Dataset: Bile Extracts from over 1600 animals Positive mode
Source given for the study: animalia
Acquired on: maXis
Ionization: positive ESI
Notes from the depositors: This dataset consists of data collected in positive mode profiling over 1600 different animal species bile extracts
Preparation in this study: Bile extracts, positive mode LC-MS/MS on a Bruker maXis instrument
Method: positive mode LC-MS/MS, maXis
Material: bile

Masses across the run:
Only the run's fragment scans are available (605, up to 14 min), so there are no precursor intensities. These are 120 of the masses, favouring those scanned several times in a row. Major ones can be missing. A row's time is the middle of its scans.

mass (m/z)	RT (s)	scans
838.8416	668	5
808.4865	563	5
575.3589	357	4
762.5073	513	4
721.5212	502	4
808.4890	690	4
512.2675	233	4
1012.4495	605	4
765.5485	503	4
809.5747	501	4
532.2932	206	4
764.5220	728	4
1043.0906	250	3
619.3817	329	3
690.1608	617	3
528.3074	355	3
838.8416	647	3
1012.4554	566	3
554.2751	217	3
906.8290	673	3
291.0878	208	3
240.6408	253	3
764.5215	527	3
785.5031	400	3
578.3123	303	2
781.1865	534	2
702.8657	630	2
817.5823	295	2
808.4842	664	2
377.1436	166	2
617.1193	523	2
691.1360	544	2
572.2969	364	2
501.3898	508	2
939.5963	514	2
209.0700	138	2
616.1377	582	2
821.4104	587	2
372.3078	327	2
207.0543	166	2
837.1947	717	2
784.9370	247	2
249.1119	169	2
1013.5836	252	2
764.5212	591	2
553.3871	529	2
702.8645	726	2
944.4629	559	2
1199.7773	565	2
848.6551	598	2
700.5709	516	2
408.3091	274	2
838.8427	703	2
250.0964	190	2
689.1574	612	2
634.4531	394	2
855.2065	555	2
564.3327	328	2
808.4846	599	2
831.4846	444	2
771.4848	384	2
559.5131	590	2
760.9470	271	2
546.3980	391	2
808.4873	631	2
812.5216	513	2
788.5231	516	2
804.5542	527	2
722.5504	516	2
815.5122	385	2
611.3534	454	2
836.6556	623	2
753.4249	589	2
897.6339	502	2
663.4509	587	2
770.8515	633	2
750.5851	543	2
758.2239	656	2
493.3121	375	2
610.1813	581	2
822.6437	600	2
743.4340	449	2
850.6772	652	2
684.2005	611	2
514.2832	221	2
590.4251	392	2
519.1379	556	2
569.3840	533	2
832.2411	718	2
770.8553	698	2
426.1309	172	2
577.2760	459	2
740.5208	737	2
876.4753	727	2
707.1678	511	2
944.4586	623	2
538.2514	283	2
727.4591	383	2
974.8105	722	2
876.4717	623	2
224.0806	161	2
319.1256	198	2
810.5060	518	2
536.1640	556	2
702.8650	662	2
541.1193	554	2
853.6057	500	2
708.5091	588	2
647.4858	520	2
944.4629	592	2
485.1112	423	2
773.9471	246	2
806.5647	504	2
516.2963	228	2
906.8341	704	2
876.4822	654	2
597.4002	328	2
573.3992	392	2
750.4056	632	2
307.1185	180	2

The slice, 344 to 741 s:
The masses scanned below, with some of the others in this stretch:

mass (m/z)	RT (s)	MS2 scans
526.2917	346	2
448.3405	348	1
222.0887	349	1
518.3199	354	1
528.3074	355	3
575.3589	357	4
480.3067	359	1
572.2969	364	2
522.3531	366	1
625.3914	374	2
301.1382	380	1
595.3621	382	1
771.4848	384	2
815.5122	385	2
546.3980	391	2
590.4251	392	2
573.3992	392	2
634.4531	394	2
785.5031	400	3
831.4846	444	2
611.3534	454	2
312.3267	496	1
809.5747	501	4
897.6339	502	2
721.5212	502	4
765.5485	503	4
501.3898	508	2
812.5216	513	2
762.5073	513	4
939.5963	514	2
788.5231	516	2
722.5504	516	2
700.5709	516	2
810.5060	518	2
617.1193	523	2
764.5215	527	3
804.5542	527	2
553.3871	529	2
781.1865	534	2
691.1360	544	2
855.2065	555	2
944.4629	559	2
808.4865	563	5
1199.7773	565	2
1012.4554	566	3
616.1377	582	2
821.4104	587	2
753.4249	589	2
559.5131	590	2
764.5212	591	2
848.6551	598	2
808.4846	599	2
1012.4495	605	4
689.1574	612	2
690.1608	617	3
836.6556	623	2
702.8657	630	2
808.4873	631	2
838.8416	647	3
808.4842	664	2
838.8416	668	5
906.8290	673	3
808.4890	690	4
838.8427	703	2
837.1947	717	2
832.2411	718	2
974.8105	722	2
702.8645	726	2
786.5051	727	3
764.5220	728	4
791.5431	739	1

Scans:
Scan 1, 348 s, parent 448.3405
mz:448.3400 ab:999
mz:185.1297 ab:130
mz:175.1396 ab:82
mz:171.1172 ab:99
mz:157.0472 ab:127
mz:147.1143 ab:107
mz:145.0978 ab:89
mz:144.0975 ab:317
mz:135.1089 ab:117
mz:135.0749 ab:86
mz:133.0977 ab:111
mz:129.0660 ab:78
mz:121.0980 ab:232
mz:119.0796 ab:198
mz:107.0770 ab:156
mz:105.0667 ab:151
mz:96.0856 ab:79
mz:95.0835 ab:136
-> Ion formula probably C27H46NO4+. Much of the strong signal is not assigned to this ion.

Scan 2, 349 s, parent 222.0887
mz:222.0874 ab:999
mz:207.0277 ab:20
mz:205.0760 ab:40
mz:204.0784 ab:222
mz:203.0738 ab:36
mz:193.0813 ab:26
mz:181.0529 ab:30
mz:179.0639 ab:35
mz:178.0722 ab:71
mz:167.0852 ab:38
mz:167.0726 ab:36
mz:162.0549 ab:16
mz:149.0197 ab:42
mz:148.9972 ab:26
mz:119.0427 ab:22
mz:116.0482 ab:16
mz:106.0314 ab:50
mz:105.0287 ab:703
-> Neutral losses: H2O to 204.0784. Tentative formulas, best first: C10H12N3O3+, score 0.16. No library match.

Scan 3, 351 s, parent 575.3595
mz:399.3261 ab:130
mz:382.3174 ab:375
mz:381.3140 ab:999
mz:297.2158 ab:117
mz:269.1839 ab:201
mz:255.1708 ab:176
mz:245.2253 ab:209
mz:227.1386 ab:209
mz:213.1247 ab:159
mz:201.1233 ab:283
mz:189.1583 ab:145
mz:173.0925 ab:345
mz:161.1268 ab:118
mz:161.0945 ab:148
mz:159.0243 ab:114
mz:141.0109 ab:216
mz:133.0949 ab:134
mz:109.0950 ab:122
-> Neutral losses: C6H8O6 to 399.3261. Ion formula probably C33H51O8+. This scan alone may not settle the call. Much of the strong signal is not assigned to this ion.

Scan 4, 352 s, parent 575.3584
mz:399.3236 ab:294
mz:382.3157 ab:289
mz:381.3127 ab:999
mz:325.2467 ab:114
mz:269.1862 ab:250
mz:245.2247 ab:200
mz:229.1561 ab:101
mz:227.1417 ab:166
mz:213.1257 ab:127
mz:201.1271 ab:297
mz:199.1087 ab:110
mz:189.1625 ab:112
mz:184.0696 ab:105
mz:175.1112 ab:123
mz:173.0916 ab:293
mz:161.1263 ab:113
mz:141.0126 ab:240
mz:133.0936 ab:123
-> Neutral losses: C6H8O6 to 399.3236. Ion formula probably C33H51O8+. This scan alone may not settle the call. Estimated probability 0.77.

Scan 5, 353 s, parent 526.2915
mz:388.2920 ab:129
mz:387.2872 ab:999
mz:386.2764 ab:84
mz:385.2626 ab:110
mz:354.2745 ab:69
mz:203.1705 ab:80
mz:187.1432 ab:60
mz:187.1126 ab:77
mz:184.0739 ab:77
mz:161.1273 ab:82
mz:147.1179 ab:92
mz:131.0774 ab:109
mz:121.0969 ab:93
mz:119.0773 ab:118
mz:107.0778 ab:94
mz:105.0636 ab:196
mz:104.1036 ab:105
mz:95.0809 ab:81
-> Ion formula probably C27H45NO7P+. This scan alone may not settle the call. Estimated probability 0.76.

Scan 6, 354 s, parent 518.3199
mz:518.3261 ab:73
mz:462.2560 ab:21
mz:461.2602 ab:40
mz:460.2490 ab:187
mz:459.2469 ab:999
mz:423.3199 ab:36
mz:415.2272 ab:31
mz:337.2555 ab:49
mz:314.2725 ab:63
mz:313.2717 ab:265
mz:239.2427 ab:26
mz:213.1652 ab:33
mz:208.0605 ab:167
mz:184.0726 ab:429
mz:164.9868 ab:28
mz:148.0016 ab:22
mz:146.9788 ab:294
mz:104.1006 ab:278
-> Neutral losses: C3H9N to 459.2469. Fragment formulas: 459.2469 C21H41NaO7P+, 313.2717 C19H37O3+. Tentatively the lipid LPC 16:0 (C24H50NO7P, [M+Na]+). Estimated probability 0.51.

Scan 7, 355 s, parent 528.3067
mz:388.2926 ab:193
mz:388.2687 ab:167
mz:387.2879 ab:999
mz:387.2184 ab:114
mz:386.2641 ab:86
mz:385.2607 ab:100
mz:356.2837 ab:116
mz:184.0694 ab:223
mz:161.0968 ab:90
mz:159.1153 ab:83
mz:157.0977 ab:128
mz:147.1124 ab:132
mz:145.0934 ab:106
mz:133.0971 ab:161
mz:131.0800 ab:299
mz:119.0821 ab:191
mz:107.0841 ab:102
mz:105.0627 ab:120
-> Neutral losses: C2H8NO4P to 387.2879. Fragment formulas: 387.2879 C25H39O3+, 161.0968 C11H13O+, 107.0841 C8H11+. Composition C27H47NO7P+; not identified further.

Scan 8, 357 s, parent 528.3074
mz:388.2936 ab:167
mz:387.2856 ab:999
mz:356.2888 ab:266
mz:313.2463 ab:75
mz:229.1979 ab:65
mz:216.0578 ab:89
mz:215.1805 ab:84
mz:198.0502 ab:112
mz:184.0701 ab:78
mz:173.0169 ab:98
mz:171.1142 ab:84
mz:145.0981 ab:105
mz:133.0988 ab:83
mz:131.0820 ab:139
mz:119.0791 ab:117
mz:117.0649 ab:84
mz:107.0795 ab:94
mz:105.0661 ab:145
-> Neutral losses: C2H8NO4P to 387.2856. Composition C27H47NO7P+; not identified further. This scan alone may not settle the call. Estimated probability 0.95.

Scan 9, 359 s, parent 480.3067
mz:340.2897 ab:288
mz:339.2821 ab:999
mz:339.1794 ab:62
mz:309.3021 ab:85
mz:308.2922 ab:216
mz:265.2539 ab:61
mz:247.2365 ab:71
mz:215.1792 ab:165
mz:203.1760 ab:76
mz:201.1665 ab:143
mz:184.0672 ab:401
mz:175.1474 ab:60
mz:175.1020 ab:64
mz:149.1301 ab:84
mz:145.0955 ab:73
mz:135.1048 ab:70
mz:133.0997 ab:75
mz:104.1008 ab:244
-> Likely the lipid LPE 18:1 (C23H46NO7P, [M+H]+). Estimated probability 0.76.

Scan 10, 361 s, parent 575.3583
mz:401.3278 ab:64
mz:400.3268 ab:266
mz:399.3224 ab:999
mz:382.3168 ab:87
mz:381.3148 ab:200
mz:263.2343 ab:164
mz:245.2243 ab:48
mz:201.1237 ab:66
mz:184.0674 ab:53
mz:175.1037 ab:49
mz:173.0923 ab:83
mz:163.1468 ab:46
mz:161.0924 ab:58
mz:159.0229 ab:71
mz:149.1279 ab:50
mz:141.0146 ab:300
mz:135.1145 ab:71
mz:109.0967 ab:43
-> Ion formula probably C33H51O8+. This scan alone may not settle the call. Estimated probability 0.78.

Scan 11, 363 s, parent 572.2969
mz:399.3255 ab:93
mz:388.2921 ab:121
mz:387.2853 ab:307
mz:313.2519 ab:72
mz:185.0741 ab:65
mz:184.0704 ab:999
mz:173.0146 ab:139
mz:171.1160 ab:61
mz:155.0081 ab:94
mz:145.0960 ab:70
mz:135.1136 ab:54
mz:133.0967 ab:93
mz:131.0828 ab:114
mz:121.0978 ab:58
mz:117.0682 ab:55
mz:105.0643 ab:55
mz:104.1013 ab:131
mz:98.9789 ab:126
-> Ion formula probably C28H47NO9P+.

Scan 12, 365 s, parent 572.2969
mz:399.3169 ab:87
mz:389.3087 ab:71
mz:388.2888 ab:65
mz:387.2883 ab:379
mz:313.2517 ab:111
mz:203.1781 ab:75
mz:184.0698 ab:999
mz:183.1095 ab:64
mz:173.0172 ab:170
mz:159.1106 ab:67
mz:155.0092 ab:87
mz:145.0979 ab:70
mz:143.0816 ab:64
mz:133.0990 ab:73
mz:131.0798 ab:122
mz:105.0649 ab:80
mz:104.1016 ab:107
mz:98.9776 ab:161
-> Ion formula probably C28H47NO9P+.

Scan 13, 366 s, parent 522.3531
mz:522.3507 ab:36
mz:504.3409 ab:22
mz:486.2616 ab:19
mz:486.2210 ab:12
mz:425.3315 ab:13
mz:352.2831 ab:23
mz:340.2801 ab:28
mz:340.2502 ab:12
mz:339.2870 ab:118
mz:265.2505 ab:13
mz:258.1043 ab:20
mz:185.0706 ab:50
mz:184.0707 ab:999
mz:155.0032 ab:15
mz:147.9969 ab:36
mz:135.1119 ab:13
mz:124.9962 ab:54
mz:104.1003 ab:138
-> Composition C26H53NO7P+; not identified further. This scan alone may not settle the call.

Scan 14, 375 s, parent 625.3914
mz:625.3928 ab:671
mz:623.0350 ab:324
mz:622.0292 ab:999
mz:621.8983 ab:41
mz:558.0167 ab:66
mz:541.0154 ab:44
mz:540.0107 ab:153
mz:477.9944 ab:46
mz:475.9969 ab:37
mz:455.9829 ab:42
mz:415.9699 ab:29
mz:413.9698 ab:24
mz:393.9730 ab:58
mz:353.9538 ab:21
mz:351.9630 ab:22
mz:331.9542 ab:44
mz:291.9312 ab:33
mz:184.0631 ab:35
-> Composition C32H58NaO10+; not identified further. Another ion of the same compound would help confirm this. Much of the strong signal is not assigned to this ion.

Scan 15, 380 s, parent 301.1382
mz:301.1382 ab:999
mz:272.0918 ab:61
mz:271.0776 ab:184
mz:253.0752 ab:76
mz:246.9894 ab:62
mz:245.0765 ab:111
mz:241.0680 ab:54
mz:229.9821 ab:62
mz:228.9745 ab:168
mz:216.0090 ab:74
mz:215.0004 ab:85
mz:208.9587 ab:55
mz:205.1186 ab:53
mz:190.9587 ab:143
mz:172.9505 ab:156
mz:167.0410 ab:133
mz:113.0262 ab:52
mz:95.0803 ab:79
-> Neutral losses: C4H8 to 245.0765. Ion formula probably C16H22NaO4+. This scan alone may not settle the call.

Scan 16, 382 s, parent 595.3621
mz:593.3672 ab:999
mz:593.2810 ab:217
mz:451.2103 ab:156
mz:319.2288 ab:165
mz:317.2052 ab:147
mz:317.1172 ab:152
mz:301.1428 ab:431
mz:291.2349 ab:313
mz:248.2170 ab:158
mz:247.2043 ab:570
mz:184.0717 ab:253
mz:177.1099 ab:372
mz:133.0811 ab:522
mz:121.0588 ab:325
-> Ion C33H53O9+, likely [M+H]+ of C33H52O9; structure open. The selected precursor is its M+2 isotope peak. Estimated probability 0.82.

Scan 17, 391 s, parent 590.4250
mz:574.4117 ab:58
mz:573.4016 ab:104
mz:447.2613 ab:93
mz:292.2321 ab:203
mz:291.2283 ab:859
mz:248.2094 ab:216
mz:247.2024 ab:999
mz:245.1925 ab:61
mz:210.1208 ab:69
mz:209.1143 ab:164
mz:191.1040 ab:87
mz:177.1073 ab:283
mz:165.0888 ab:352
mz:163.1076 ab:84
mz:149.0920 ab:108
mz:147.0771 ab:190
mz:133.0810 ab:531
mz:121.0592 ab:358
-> Neutral losses: NH3 to 573.4016. Composition C31H60NO9+; not identified further. This scan alone may not settle the call. Much of the strong signal is not assigned to this ion.

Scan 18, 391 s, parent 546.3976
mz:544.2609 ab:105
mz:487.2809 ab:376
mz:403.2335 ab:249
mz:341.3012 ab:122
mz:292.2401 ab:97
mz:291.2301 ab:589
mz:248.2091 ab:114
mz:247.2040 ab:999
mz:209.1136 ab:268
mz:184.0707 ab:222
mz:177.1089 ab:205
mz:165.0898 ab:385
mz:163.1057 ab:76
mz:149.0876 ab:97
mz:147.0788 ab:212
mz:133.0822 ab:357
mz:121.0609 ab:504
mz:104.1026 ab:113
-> Ion C29H56NO8+, likely [M+NH4]+ of C29H52O8; structure open. This scan alone may not settle the call. Estimated probability 0.71.
Ranked candidates for C29H52O8 [M+NH4]+:
  29% CCCCCCCCCc1ccc(OCCOCCOCCOCCOCCOCCOCCO)cc1
  3% CCCCCCCCCc1ccccc1OCCOCCOCCOCCOCCOCCOCCO
  3% CC(C)CCCCCCc1ccccc1OCCOCCOCCOCCOCCOCCOCCO
  65% other

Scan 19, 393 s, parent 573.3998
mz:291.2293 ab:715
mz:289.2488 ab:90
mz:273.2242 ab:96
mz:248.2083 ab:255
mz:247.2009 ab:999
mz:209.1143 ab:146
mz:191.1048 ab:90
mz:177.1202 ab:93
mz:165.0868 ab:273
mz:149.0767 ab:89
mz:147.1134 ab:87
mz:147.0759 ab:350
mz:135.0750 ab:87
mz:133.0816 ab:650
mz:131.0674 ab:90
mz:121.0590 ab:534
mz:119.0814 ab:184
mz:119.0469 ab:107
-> Ion formula probably C31H57O9+. Another ion of the same compound would help confirm this. Much of the strong signal is not assigned to this ion.

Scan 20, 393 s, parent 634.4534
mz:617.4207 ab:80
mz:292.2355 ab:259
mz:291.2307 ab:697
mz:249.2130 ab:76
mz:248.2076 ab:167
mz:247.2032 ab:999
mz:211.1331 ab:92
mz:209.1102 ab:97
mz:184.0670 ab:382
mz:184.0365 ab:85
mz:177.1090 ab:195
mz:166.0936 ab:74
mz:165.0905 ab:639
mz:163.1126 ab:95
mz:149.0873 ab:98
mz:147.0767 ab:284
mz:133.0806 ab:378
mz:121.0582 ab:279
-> Tentatively Nonoxynol-9, CCCCCCCCCc1ccc(OCCOCCOCCOCCOCCOCCOCCOCCOCCO)cc1 (C33H60O10, [M+NH4]+). This scan alone may not settle the call. Estimated probability 0.56.
Ranked candidates for C33H60O10 [M+NH4]+:
  56% Nonoxynol-9, CCCCCCCCCc1ccc(OCCOCCOCCOCCOCCOCCOCCOCCOCCO)cc1
  11% CCC(C)CCC(CC)c1ccc(OCCOCCOCCOCCOCCOCCOCCOCCOCCO)cc1
  7% CCC(C)CC(C)(CC)c1ccc(OCCOCCOCCOCCOCCOCCOCCOCCOCCO)cc1
  3% CCCCCCCCCc1ccccc1OCCOCCOCCOCCOCCOCCOCCOCCOCCO
  23% other

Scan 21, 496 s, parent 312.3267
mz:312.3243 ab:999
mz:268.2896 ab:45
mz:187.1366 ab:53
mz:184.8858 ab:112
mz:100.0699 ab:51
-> Ion formula probably C20H42NO+. This scan alone may not settle the call.

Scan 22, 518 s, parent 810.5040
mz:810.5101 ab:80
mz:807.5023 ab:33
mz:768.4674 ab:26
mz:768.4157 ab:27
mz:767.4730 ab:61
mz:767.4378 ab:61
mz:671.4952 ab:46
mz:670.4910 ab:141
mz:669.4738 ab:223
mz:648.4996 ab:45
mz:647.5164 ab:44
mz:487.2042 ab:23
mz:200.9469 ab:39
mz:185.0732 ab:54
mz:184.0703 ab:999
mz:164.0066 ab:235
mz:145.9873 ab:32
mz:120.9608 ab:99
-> Composition C45H74NNaO8P+; not identified further. This scan alone may not settle the call. Estimated probability 0.94.

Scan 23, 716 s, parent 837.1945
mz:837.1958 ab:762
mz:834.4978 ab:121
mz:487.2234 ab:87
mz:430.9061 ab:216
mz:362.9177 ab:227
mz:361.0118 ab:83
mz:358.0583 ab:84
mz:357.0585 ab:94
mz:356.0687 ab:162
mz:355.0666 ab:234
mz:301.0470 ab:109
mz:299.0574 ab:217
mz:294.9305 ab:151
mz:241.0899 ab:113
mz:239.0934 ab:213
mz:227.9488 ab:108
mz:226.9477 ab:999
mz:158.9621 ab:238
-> Likely siloxane background ion. This scan alone may not settle the call. Estimated probability 0.93.

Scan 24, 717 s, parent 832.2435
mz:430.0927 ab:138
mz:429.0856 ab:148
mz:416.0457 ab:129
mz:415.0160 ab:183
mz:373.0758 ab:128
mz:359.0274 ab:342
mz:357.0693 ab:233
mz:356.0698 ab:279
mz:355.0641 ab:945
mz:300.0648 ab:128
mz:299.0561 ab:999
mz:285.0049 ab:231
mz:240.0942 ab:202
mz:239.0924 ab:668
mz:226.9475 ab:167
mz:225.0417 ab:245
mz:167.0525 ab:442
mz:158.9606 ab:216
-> Likely siloxane background ion. Estimated probability 0.95.

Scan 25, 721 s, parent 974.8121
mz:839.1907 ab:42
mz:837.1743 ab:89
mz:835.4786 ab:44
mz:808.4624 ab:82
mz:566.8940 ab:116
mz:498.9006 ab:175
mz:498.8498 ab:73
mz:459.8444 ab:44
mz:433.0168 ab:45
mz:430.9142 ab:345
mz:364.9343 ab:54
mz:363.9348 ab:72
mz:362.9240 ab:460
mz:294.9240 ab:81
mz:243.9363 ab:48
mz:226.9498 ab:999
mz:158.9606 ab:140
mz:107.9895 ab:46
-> Ion formula probably C63H108NO6+. This scan alone may not settle the call. Much of the strong signal is not assigned to this ion.

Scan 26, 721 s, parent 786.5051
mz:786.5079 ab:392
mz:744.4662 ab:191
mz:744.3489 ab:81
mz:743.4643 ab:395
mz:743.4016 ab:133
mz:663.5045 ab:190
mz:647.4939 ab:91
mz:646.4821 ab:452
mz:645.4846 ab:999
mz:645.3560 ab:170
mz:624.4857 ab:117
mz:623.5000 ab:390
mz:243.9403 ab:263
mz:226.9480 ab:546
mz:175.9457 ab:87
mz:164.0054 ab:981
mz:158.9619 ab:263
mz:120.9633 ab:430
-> Neutral losses: C2H8NO4P to 645.4846. Tentatively the lipid PE 38:6 (C43H74NO8P, [M+Na]+).

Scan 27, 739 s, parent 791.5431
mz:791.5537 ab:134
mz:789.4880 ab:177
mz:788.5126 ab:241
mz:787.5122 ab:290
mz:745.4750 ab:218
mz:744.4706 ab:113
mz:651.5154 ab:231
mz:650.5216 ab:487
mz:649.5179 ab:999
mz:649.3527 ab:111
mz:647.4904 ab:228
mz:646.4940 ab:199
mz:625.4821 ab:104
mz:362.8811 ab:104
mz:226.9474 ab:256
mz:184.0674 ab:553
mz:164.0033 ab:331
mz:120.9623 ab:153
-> Ion formula probably C45H77NO8P+. The selected precursor is its M+1 isotope peak.

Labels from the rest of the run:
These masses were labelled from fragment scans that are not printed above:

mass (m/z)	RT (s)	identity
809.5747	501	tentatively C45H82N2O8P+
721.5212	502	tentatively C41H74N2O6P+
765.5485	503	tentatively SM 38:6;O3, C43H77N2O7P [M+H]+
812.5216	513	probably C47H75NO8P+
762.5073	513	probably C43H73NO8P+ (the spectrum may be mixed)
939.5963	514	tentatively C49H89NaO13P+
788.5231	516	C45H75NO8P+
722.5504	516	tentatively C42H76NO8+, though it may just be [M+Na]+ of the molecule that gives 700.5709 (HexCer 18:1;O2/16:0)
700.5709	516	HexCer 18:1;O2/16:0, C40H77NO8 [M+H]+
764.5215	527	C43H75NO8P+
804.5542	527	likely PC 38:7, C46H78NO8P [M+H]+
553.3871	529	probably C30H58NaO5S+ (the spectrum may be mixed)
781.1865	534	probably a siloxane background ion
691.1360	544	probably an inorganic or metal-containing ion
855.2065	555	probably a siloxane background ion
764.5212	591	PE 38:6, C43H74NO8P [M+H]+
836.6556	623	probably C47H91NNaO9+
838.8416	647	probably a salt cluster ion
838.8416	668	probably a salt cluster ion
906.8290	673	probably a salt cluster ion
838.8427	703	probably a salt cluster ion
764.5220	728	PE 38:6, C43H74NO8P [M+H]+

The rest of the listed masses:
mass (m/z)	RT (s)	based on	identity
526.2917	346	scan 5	tentatively C27H45NO7P+
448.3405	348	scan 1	tentatively C27H46NO4+ (the spectrum may be mixed)
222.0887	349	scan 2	unknown
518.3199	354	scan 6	tentatively LPC 16:0, C24H50NO7P [M+Na]+
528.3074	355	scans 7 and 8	probably C27H47NO7P+
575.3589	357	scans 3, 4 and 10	tentatively C33H51O8+ (the spectrum may be mixed)
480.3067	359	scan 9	likely LPE 18:1, C23H46NO7P [M+H]+
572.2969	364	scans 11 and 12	tentatively C28H47NO9P+
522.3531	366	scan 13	probably C26H53NO7P+
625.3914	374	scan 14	probably C32H58NaO10+ (the spectrum may be mixed)
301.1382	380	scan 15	tentatively C16H22NaO4+
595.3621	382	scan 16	perhaps an isotope peak of C33H53O9+
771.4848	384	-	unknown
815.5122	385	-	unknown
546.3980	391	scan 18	probably C29H52O8 [M+NH4]+
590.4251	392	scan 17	probably C31H60NO9+ (the spectrum may be mixed)
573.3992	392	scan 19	tentatively C31H57O9+ (the spectrum may be mixed)
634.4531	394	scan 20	tentatively Nonoxynol-9, C33H60O10 [M+NH4]+, usually a lab contaminant
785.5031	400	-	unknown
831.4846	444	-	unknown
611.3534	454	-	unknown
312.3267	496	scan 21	tentatively C20H42NO+
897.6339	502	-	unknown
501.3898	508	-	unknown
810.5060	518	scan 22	probably C45H74NNaO8P+
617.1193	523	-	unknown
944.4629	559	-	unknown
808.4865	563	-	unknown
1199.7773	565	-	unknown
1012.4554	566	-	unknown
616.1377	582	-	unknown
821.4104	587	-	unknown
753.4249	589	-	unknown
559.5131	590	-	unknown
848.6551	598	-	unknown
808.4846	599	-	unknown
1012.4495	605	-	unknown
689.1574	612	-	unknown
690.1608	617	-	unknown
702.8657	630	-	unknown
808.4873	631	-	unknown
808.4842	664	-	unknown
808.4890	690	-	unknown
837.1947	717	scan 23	probably a siloxane background ion
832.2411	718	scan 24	probably a siloxane background ion
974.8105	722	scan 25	tentatively C63H108NO6+ (the spectrum may be mixed)
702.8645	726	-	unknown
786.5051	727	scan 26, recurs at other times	tentatively PE 38:6, C43H74NO8P [M+Na]+ (perhaps background, or a peak's tail)
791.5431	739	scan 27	perhaps an isotope peak of C45H77NO8P+